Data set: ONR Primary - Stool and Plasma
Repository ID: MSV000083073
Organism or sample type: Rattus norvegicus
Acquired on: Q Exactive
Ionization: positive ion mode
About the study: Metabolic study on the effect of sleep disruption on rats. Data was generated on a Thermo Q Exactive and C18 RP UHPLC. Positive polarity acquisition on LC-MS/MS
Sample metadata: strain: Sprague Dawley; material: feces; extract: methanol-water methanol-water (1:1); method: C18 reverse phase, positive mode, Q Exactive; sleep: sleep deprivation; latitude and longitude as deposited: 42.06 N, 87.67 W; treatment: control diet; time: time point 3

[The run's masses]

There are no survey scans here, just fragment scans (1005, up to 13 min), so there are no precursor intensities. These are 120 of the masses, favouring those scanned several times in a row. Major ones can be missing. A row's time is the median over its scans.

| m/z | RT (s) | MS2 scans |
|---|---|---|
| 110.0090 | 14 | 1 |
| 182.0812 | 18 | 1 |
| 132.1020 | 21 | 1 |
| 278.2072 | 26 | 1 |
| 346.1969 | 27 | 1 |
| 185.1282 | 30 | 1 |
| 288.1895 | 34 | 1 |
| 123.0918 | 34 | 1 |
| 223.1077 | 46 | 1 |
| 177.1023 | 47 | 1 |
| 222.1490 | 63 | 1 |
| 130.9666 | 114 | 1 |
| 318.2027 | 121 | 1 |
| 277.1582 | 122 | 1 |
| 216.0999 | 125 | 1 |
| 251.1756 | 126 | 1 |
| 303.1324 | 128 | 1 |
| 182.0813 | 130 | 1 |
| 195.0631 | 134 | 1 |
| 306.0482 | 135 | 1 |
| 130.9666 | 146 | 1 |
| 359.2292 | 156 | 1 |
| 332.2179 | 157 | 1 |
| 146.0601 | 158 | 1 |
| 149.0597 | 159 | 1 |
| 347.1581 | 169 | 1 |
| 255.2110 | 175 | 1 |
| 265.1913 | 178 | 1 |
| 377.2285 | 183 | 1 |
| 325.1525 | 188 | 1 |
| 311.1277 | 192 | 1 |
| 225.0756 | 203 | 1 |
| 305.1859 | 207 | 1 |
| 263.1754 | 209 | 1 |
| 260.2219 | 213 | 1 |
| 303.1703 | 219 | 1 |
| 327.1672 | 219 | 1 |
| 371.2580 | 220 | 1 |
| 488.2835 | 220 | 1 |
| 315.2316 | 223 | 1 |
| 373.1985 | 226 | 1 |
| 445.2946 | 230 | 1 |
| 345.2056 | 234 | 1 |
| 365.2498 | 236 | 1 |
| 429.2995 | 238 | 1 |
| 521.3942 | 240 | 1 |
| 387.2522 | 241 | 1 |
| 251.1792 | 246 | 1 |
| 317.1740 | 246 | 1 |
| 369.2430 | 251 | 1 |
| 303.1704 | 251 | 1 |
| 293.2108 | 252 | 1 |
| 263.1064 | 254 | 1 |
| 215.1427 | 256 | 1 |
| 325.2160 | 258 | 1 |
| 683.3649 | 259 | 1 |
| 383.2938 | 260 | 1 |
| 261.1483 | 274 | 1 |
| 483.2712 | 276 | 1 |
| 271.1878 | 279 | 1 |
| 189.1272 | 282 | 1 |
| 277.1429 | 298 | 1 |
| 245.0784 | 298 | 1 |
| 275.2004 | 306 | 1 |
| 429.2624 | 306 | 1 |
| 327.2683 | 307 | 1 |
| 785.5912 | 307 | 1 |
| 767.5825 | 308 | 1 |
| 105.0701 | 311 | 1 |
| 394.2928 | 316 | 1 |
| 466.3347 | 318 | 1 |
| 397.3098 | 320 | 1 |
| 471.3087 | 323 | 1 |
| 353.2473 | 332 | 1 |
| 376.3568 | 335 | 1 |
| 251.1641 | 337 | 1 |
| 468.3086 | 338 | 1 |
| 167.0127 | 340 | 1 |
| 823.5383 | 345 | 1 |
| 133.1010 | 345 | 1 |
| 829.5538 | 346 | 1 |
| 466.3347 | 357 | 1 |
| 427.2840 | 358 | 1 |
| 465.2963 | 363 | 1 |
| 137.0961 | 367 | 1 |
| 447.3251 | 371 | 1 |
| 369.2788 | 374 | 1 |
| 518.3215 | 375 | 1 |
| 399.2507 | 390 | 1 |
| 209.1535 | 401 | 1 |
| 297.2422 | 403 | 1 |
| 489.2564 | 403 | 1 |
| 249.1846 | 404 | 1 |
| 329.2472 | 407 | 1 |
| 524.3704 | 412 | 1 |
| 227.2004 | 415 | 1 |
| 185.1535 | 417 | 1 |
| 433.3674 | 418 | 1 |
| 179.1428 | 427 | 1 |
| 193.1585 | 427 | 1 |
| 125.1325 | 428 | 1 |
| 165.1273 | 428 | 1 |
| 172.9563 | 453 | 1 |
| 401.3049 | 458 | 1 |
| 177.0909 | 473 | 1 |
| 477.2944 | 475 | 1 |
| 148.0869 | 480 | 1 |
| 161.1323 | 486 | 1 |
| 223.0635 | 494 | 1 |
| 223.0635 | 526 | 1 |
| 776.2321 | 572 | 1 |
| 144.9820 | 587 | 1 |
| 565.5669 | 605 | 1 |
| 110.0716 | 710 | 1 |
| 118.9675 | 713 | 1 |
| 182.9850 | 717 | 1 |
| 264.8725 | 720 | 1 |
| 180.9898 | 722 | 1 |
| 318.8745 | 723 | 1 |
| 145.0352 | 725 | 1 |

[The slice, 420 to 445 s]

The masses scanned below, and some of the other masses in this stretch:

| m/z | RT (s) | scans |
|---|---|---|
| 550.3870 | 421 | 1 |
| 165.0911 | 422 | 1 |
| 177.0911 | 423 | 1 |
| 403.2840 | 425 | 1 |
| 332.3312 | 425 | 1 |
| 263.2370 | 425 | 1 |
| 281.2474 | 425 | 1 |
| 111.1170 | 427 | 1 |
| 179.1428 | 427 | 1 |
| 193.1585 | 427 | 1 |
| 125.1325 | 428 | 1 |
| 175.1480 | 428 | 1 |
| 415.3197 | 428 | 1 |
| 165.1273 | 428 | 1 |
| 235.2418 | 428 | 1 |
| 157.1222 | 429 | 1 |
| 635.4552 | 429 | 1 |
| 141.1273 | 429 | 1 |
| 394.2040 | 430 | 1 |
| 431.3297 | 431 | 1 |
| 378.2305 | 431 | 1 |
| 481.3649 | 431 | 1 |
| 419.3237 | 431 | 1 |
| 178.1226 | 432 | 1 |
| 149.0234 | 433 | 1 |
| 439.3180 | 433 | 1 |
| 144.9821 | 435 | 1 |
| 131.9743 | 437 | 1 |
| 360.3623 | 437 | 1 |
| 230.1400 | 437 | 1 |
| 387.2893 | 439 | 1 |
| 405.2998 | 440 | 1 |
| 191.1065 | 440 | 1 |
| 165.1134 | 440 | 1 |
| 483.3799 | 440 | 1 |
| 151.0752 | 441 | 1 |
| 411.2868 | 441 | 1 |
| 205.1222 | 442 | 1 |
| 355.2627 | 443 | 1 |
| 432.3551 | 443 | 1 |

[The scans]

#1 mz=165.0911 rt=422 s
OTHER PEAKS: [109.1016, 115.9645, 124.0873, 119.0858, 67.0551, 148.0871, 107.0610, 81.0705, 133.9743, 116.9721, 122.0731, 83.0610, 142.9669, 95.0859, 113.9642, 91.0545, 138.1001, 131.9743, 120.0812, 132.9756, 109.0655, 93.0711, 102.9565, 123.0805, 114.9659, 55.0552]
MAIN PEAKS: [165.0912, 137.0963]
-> [M+H]+ of C10H12O2; a weak lead is Duroquinone, CC1=C(C)C(=O)C(C)=C(C)C1=O or something close to it. Confidence 0.52.
Ranked candidates for C10H12O2 [M+H]+:
- Duroquinone, CC1=C(C)C(=O)C(C)=C(C)C1=O, p=0.41
- CC1=C2CCC(C)C=C2OC1=O, p=0.06
- other, p=0.53
Annotated peaks:
- m/z 165.0912 precursor
- m/z 137.0963 C9H13O+ (loss of CO)
- m/z 122.0731 C8H10O+•
- m/z 119.0858 C9H11+ (loss of CH2O2)
- m/z 109.1016 C8H13+ (loss of C2O2)
- m/z 95.0859 C7H11+ (loss of C3H2O2)
- m/z 91.0545 C7H7+ (loss of C3H6O2)
- m/z 81.0705 C6H9+ (loss of C4H4O2)
- m/z 67.0551 C5H7+ (loss of C5H6O2)

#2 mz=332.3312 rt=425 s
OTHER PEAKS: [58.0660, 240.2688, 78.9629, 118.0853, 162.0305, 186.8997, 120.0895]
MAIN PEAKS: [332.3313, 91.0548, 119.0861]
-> Ion formula probably C23H42N+. Confidence 0.79.
Ranked candidates for C23H42N [M]+:
- dodecyl-[(4-ethylphenyl)methyl]-dimethylazanium, CCCCCCCCCCCC[N+](C)(C)Cc1ccc(CC)cc1, p=0.27
- Benzyl-dimethyl-tetradecylammonium, CCCCCCCCCCCCCC[N+](C)(C)Cc1ccccc1, p=0.08
- dodecyl-dimethyl-(1-phenylpropan-2-yl)azanium, CCCCCCCCCCCC[N+](C)(C)C(C)Cc1ccccc1, p=0.06
- other, p=0.59
Annotated peaks:
- m/z 332.3313 precursor
- m/z 240.2688 C16H34N+ (loss of C7H8)
- m/z 119.0861 C9H11+
- m/z 91.0548 C7H7+
- m/z 58.0660 C3H8N+

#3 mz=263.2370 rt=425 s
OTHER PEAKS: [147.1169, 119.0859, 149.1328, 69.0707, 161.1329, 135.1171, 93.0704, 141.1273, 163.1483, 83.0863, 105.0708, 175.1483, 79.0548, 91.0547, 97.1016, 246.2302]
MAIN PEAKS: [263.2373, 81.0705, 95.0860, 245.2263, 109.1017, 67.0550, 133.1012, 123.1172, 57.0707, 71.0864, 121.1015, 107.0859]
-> Composition C18H31O+; not identified further. Confidence 1.00.
Annotated peaks:
- m/z 263.2373 precursor
- m/z 245.2263 C18H29+ (loss of H2O)
- m/z 175.1483 C13H19+ (loss of C5H12O)
- m/z 163.1483 C12H19+
- m/z 161.1329 C12H17+
- m/z 149.1328 C11H17+
- m/z 147.1169 C11H15+
- m/z 141.1273 C9H17O+
- m/z 135.1171 C10H15+
- m/z 133.1012 C10H13+
- m/z 123.1172 C9H15+
- m/z 121.1015 C9H13+
- m/z 119.0859 C9H11+
- m/z 109.1017 C8H13+
- m/z 107.0859 C8H11+
- m/z 105.0708 C8H9+
- m/z 97.1016 C7H13+
- m/z 95.0860 C7H11+
- m/z 93.0704 C7H9+
- m/z 91.0547 C7H7+
- m/z 83.0863 C6H11+
- m/z 81.0705 C6H9+
- m/z 79.0548 C6H7+
- m/z 71.0864 C5H11+
- m/z 69.0707 C5H9+
- m/z 67.0550 C5H7+
- m/z 57.0707 C4H9+

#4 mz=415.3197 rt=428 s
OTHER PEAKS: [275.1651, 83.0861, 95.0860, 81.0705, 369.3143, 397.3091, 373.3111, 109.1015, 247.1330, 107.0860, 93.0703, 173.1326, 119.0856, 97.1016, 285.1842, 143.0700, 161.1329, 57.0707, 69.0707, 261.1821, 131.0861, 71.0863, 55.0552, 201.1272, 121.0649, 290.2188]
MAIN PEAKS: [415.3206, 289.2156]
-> Composition C27H43O3+; not identified further. Confidence 0.99.
Ranked candidates for C27H42O3 [M+H]+:
- CCCCCCC(C)(C)c1cc2c(c3c1CCCO3)C1CC(O)CCC1C(C)(C)O2, p=0.06
- CCCCCCC(C)(C)c1cc(OC(C)C)c2c(c1)OC(C)(C)C1CCC(=O)CC21, p=0.06
- C=C(CCC(C)C1CCC2=C3OC(=O)C4CC(O)CCC4(C)C3CCC21C)C(C)C, p=0.05
- other, p=0.83
Annotated peaks:
- m/z 415.3206 precursor
- m/z 373.3111 C25H41O2+ (loss of C2H2O)
- m/z 275.1651 C17H23O3+
- m/z 247.1330 C15H19O3+
- m/z 201.1272 C14H17O+
- m/z 173.1326 C13H17+
- m/z 161.1329 C12H17+
- m/z 143.0700 C7H11O3+
- m/z 131.0861 C10H11+
- m/z 121.0649 C8H9O+
- m/z 119.0856 C9H11+
- m/z 109.1015 C8H13+
- m/z 107.0860 C8H11+
- m/z 97.1016 C7H13+
- m/z 95.0860 C7H11+
- m/z 93.0703 C7H9+
- m/z 83.0861 C6H11+
- m/z 81.0705 C6H9+
- m/z 71.0863 C5H11+
- m/z 69.0707 C5H9+
- m/z 57.0707 C4H9+
- m/z 55.0552 C4H7+

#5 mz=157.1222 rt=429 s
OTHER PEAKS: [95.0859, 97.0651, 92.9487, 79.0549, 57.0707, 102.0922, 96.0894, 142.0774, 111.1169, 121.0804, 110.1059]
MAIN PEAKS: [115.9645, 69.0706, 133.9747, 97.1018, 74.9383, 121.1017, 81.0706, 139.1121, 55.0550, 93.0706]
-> Ion C9H17O2+, likely [M+H]+ of C9H16O2; structure open. Confidence 0.87.
Ranked candidates for C9H16O2 [M+H]+:
- Delta-nonalactone, CCCCC1CCCC(=O)O1, p=0.10
- Allyl hexanoate, C=CCOC(=O)CCCCC, p=0.08
- Hept-trans-2-en-1-yl acetate, CCCCC=CCOC(C)=O, p=0.06
- 8-ethyloxocan-2-one, CCC1CCCCCC(=O)O1, p=0.06
- -Nonanolactone, CCCCCC1CCC(=O)O1, p=0.05
- other, p=0.65
Annotated peaks:
- m/z 139.1121 C9H15O+ (loss of H2O)
- m/z 121.1017 C9H13+ (loss of 2 H2O)
- m/z 111.1169 C8H15+ (loss of CH2O2)
- m/z 97.1018 C7H13+ (loss of C2H4O2)
- m/z 97.0651 C6H9O+ (loss of C3H8O)
- m/z 95.0859 C7H11+ (loss of C2H6O2)
- m/z 93.0706 C7H9+
- m/z 81.0706 C6H9+ (loss of C3H8O2)
- m/z 79.0549 C6H7+
- m/z 69.0706 C5H9+ (loss of C4H8O2)
- m/z 57.0707 C4H9+
- m/z 55.0550 C4H7+

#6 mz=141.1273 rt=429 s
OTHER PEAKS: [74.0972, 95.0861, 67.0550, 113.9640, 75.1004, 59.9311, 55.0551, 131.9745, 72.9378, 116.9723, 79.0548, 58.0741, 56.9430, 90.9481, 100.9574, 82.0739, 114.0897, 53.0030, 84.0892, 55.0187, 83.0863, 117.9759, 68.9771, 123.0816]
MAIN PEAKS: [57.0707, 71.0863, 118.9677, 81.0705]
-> Composition C9H17O+; not identified further. Confidence 1.00.
Annotated peaks:
- m/z 95.0861 C7H11+ (loss of C2H6O)
- m/z 81.0705 C6H9+ (loss of C3H8O)
- m/z 71.0863 C5H11+ (loss of C4H6O)
- m/z 67.0550 C5H7+ (loss of C4H10O)
- m/z 57.0707 C4H9+ (loss of C5H8O)
- m/z 55.0551 C4H7+ (loss of C5H10O)

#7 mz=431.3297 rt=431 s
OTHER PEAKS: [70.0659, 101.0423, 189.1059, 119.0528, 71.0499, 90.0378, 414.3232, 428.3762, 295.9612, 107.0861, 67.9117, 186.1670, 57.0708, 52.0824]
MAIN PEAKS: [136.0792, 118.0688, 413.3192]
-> Neutral losses: H2O to 413.3192. Tentative formulas, best first: C23H47N2O3S+, score 0.41.

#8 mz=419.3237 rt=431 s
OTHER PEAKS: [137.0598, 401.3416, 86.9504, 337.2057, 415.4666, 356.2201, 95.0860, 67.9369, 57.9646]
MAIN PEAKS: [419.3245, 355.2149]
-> Ion formula probably C23H44N2NaO3+. Another ion of the same compound would help confirm this.

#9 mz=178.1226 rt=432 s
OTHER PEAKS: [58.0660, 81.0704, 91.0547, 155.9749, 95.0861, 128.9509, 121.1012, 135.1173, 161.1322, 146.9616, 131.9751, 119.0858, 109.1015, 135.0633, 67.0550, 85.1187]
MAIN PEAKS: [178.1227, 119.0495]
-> Ion C11H16NO+, likely [M]+ of C11H16NO; structure open. Confidence 0.85.
Ranked candidates for C11H16NO [M]+:
- (2-formylphenyl)methyl-trimethylazanium, C[N+](C)(C)Cc1ccccc1C=O, p=0.35
- trimethyl(phenacyl)azanium, C[N+](C)(C)CC(=O)c1ccccc1, p=0.14
- (3-formylphenyl)methyl-trimethylazanium, C[N+](C)(C)Cc1cccc(C=O)c1, p=0.12
- (4-formylphenyl)methyl-trimethylazanium, C[N+](C)(C)Cc1ccc(C=O)cc1, p=0.10
- other, p=0.29
Annotated peaks:
- m/z 178.1227 precursor
- m/z 135.1173 C10H15+ (loss of HNCO)
- m/z 121.1012 C9H13+ (loss of C2H3NO)
- m/z 119.0858 C9H11+ (loss of C2H5NO)
- m/z 119.0495 C8H7O+ (loss of C3H9N)
- m/z 109.1015 C8H13+ (loss of C3H3NO)
- m/z 95.0861 C7H11+ (loss of C4H5NO)
- m/z 91.0547 C7H7+ (loss of C4H9NO)
- m/z 81.0704 C6H9+ (loss of C5H7NO)
- m/z 67.0550 C5H7+
- m/z 58.0660 C3H8N+

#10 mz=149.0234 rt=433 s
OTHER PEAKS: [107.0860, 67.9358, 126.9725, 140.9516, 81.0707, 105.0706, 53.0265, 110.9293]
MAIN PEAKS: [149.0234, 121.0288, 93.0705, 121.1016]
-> Ion formula probably C8H5O3+.

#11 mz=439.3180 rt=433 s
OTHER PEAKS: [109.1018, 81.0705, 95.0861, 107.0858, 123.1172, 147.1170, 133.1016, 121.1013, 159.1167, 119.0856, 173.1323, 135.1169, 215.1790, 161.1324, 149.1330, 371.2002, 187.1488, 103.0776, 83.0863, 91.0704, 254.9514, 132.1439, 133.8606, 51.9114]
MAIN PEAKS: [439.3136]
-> Low-mass fragments fit 161.1324 C12H17+, 159.1167 C12H15+, 149.1330 C11H17+, 147.1170 C11H15+, 135.1169 C10H15+, 133.1016 C10H13+, 123.1172 C9H15+, 121.1013 C9H13+, 119.0856 C9H11+, 109.1018 C8H13+, 107.0858 C8H11+, 95.0861 C7H11+, 81.0705 C6H9+. Tentative formulas, best first: C22H48O6P+, score 0.35.

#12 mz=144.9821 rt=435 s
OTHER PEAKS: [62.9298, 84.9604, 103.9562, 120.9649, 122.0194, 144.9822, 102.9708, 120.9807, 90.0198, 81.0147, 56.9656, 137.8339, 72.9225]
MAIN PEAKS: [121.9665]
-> Reads as inorganic or metal-containing ion. Confidence 0.80.

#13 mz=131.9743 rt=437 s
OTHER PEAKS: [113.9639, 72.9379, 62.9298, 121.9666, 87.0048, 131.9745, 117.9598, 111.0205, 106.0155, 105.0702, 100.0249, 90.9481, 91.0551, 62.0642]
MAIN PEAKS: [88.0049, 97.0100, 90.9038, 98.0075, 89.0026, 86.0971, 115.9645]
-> Neutral losses: H2O to 113.9639.

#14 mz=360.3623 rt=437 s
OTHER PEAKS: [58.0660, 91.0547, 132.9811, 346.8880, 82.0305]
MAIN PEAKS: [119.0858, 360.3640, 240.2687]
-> [M]+ of C25H46N; a weak lead is (4-ethylphenyl)methyl-dimethyl-tetradecylazanium, CCCCCCCCCCCCCC[N+](C)(C)Cc1ccc(CC)cc1 or something close to it. Confidence 0.61.
Annotated peaks:
- m/z 360.3640 precursor
- m/z 240.2687 C16H34N+
- m/z 119.0858 C9H11+
- m/z 91.0547 C7H7+
- m/z 58.0660 C3H8N+

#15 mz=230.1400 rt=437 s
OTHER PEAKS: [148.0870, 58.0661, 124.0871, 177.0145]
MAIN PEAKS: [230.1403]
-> Ion C12H16N5+, likely [M+H]+ of C12H15N5; structure open. Confidence 0.83.
Annotated peaks:
- m/z 230.1403 precursor
- m/z 148.0870 C8H10N3+ (loss of C4H6N2)
- m/z 124.0871 C6H10N3+
- m/z 58.0661 C3H8N+

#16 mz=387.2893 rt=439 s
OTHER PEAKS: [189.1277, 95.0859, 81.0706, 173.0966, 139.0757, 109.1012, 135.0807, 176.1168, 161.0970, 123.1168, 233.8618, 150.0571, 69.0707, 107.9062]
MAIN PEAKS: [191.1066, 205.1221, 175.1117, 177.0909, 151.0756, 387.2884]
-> Ion formula probably C25H39O3+. Confidence 0.89.
Ranked candidates:
- 11'-Carboxy-gamma-chromanol, Cc1c(O)cc2c(c1C)OC(C)(CCCC(C)CCCC(C)CCC(=O)O)CC2 as [M+H-H2O]+, p=0.25
- CC(=O)C(C)CCCC(C)=CCCC1(C)CCc2c(C)c(O)c(C)c(C)c2O1 as [M+H]+, p=0.06
- other, p=0.69
Annotated peaks:
- m/z 387.2884 precursor
- m/z 205.1221 C13H17O2+
- m/z 191.1066 C12H15O2+
- m/z 189.1277 C13H17O+
- m/z 177.0909 C11H13O2+
- m/z 175.1117 C12H15O+
- m/z 173.0966 C12H13O+
- m/z 161.0970 C11H13O+
- m/z 151.0756 C9H11O2+
- m/z 139.0757 C8H11O2+
- m/z 135.0807 C9H11O+
- m/z 123.1168 C9H15+
- m/z 109.1012 C8H13+
- m/z 95.0859 C7H11+
- m/z 81.0706 C6H9+

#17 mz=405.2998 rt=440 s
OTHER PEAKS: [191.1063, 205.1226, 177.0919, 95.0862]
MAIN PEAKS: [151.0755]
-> Likely 11'-Carboxy-gamma-chromanol, Cc1c(O)cc2c(c1C)OC(C)(CCCC(C)CCCC(C)CCC(=O)O)CC2 or a close isomer (C25H40O4, [M+H]+). Confidence 0.71.
Annotated peaks:
- m/z 205.1226 C13H17O2+
- m/z 191.1063 C12H15O2+
- m/z 177.0919 C11H13O2+
- m/z 151.0755 C9H11O2+
- m/z 95.0862 C7H11+

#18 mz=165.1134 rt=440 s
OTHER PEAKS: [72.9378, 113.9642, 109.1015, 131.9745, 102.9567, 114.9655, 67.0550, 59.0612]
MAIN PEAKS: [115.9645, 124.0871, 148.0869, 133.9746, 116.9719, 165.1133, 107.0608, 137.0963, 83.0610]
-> Ion formula probably C8H13N4+.

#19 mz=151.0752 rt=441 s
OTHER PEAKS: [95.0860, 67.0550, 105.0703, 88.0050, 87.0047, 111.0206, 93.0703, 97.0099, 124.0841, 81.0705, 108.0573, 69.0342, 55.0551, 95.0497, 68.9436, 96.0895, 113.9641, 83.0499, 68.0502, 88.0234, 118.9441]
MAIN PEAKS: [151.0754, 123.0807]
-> Ion C9H11O2+, likely [M+H]+ of C9H10O2; structure open. Confidence 0.71.
Ranked candidates for C9H10O2 [M+H]+:
- 2-Ethyl-4-(2-furanyl)-2-propenal, CCC(C=O)=Cc1ccco1, p=0.12
- 2-methyl-3-(3-methylfuran-2-yl)prop-2-enal, CC(C=O)=Cc1occc1C, p=0.06
- other, p=0.82
Annotated peaks:
- m/z 151.0754 precursor
- m/z 123.0807 C8H11O+ (loss of CO)
- m/z 105.0703 C8H9+ (loss of CH2O2)
- m/z 95.0860 C7H11+ (loss of C2O2)
- m/z 93.0703 C7H9+ (loss of C2H2O2)
- m/z 81.0705 C6H9+ (loss of C3H2O2)
- m/z 67.0550 C5H7+ (loss of C4H4O2)

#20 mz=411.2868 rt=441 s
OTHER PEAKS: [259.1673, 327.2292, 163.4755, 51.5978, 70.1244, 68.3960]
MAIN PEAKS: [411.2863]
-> Ion formula probably C25H40NaO3+. Confidence 0.54.
Annotated peaks:
- m/z 411.2863 precursor
- m/z 327.2292 C20H32NaO2+ (loss of C5H8O)
- m/z 259.1673 C15H24NaO2+

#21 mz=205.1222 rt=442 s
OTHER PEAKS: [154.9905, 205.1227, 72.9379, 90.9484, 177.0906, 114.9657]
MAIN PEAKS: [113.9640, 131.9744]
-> Reads as inorganic or metal-containing ion. Confidence 0.80.

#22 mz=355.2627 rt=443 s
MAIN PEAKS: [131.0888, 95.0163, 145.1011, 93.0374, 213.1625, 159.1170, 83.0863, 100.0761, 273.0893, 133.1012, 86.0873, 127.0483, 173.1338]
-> Composition C24H35O2+; not identified further. A better scan would help confirm this.

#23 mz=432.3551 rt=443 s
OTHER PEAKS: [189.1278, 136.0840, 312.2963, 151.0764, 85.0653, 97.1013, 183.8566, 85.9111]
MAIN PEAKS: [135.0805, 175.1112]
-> Composition C28H47O3+; not identified further. The selected precursor is its M+1 isotope peak. Confidence 0.97.

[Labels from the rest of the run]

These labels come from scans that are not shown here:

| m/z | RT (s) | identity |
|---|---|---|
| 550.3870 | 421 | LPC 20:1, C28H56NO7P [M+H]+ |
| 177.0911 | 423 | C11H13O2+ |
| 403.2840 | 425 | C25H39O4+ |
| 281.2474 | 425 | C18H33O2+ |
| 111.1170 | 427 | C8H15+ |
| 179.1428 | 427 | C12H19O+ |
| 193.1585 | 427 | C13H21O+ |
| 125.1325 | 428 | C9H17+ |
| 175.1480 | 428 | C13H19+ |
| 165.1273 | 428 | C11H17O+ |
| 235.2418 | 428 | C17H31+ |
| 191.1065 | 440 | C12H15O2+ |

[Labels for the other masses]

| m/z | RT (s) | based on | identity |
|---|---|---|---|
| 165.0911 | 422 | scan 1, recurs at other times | tentatively Duroquinone or an isomer, C10H12O2 [M+H]+ (perhaps background, or a peak's tail) |
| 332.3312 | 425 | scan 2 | tentatively C23H42N+ |
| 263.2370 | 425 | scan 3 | C18H31O+ |
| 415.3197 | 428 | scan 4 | C27H43O3+ |
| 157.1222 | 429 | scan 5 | probably C9H16O2 [M+H]+ |
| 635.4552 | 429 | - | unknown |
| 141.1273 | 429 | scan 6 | C9H17O+ |
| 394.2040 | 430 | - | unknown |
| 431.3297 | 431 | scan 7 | unknown |
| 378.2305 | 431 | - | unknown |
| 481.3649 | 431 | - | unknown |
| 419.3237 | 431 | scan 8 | tentatively C23H44N2NaO3+ |
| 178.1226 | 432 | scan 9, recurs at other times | probably C11H16NO [M]+ (perhaps background, or a peak's tail) |
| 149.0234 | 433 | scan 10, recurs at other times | tentatively C8H5O3+ (perhaps background, or a peak's tail) |
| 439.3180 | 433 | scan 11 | unknown |
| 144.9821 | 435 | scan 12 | probably an inorganic or metal-containing ion |
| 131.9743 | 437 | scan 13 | unknown |
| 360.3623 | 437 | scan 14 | tentatively (4-ethylphenyl)methyl-dimethyl-tetradecylazanium or an isomer, C25H46N [M]+, usually a lab contaminant |
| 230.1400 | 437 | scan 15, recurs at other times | probably C12H15N5 [M+H]+ (perhaps background, or a peak's tail) |
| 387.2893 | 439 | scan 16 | tentatively C25H39O3+ |
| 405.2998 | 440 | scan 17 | likely 11'-Carboxy-gamma-chromanol or an isomer, C25H40O4 [M+H]+ |
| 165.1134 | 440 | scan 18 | tentatively C8H13N4+ |
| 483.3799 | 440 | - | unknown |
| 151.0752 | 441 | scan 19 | probably C9H10O2 [M+H]+ |
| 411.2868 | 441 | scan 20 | tentatively C25H40NaO3+ |
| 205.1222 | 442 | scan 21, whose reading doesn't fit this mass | unknown |
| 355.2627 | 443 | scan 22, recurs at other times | probably C24H35O2+ (perhaps background, or a peak's tail) |
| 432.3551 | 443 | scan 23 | perhaps an isotope peak of C28H47O3+ |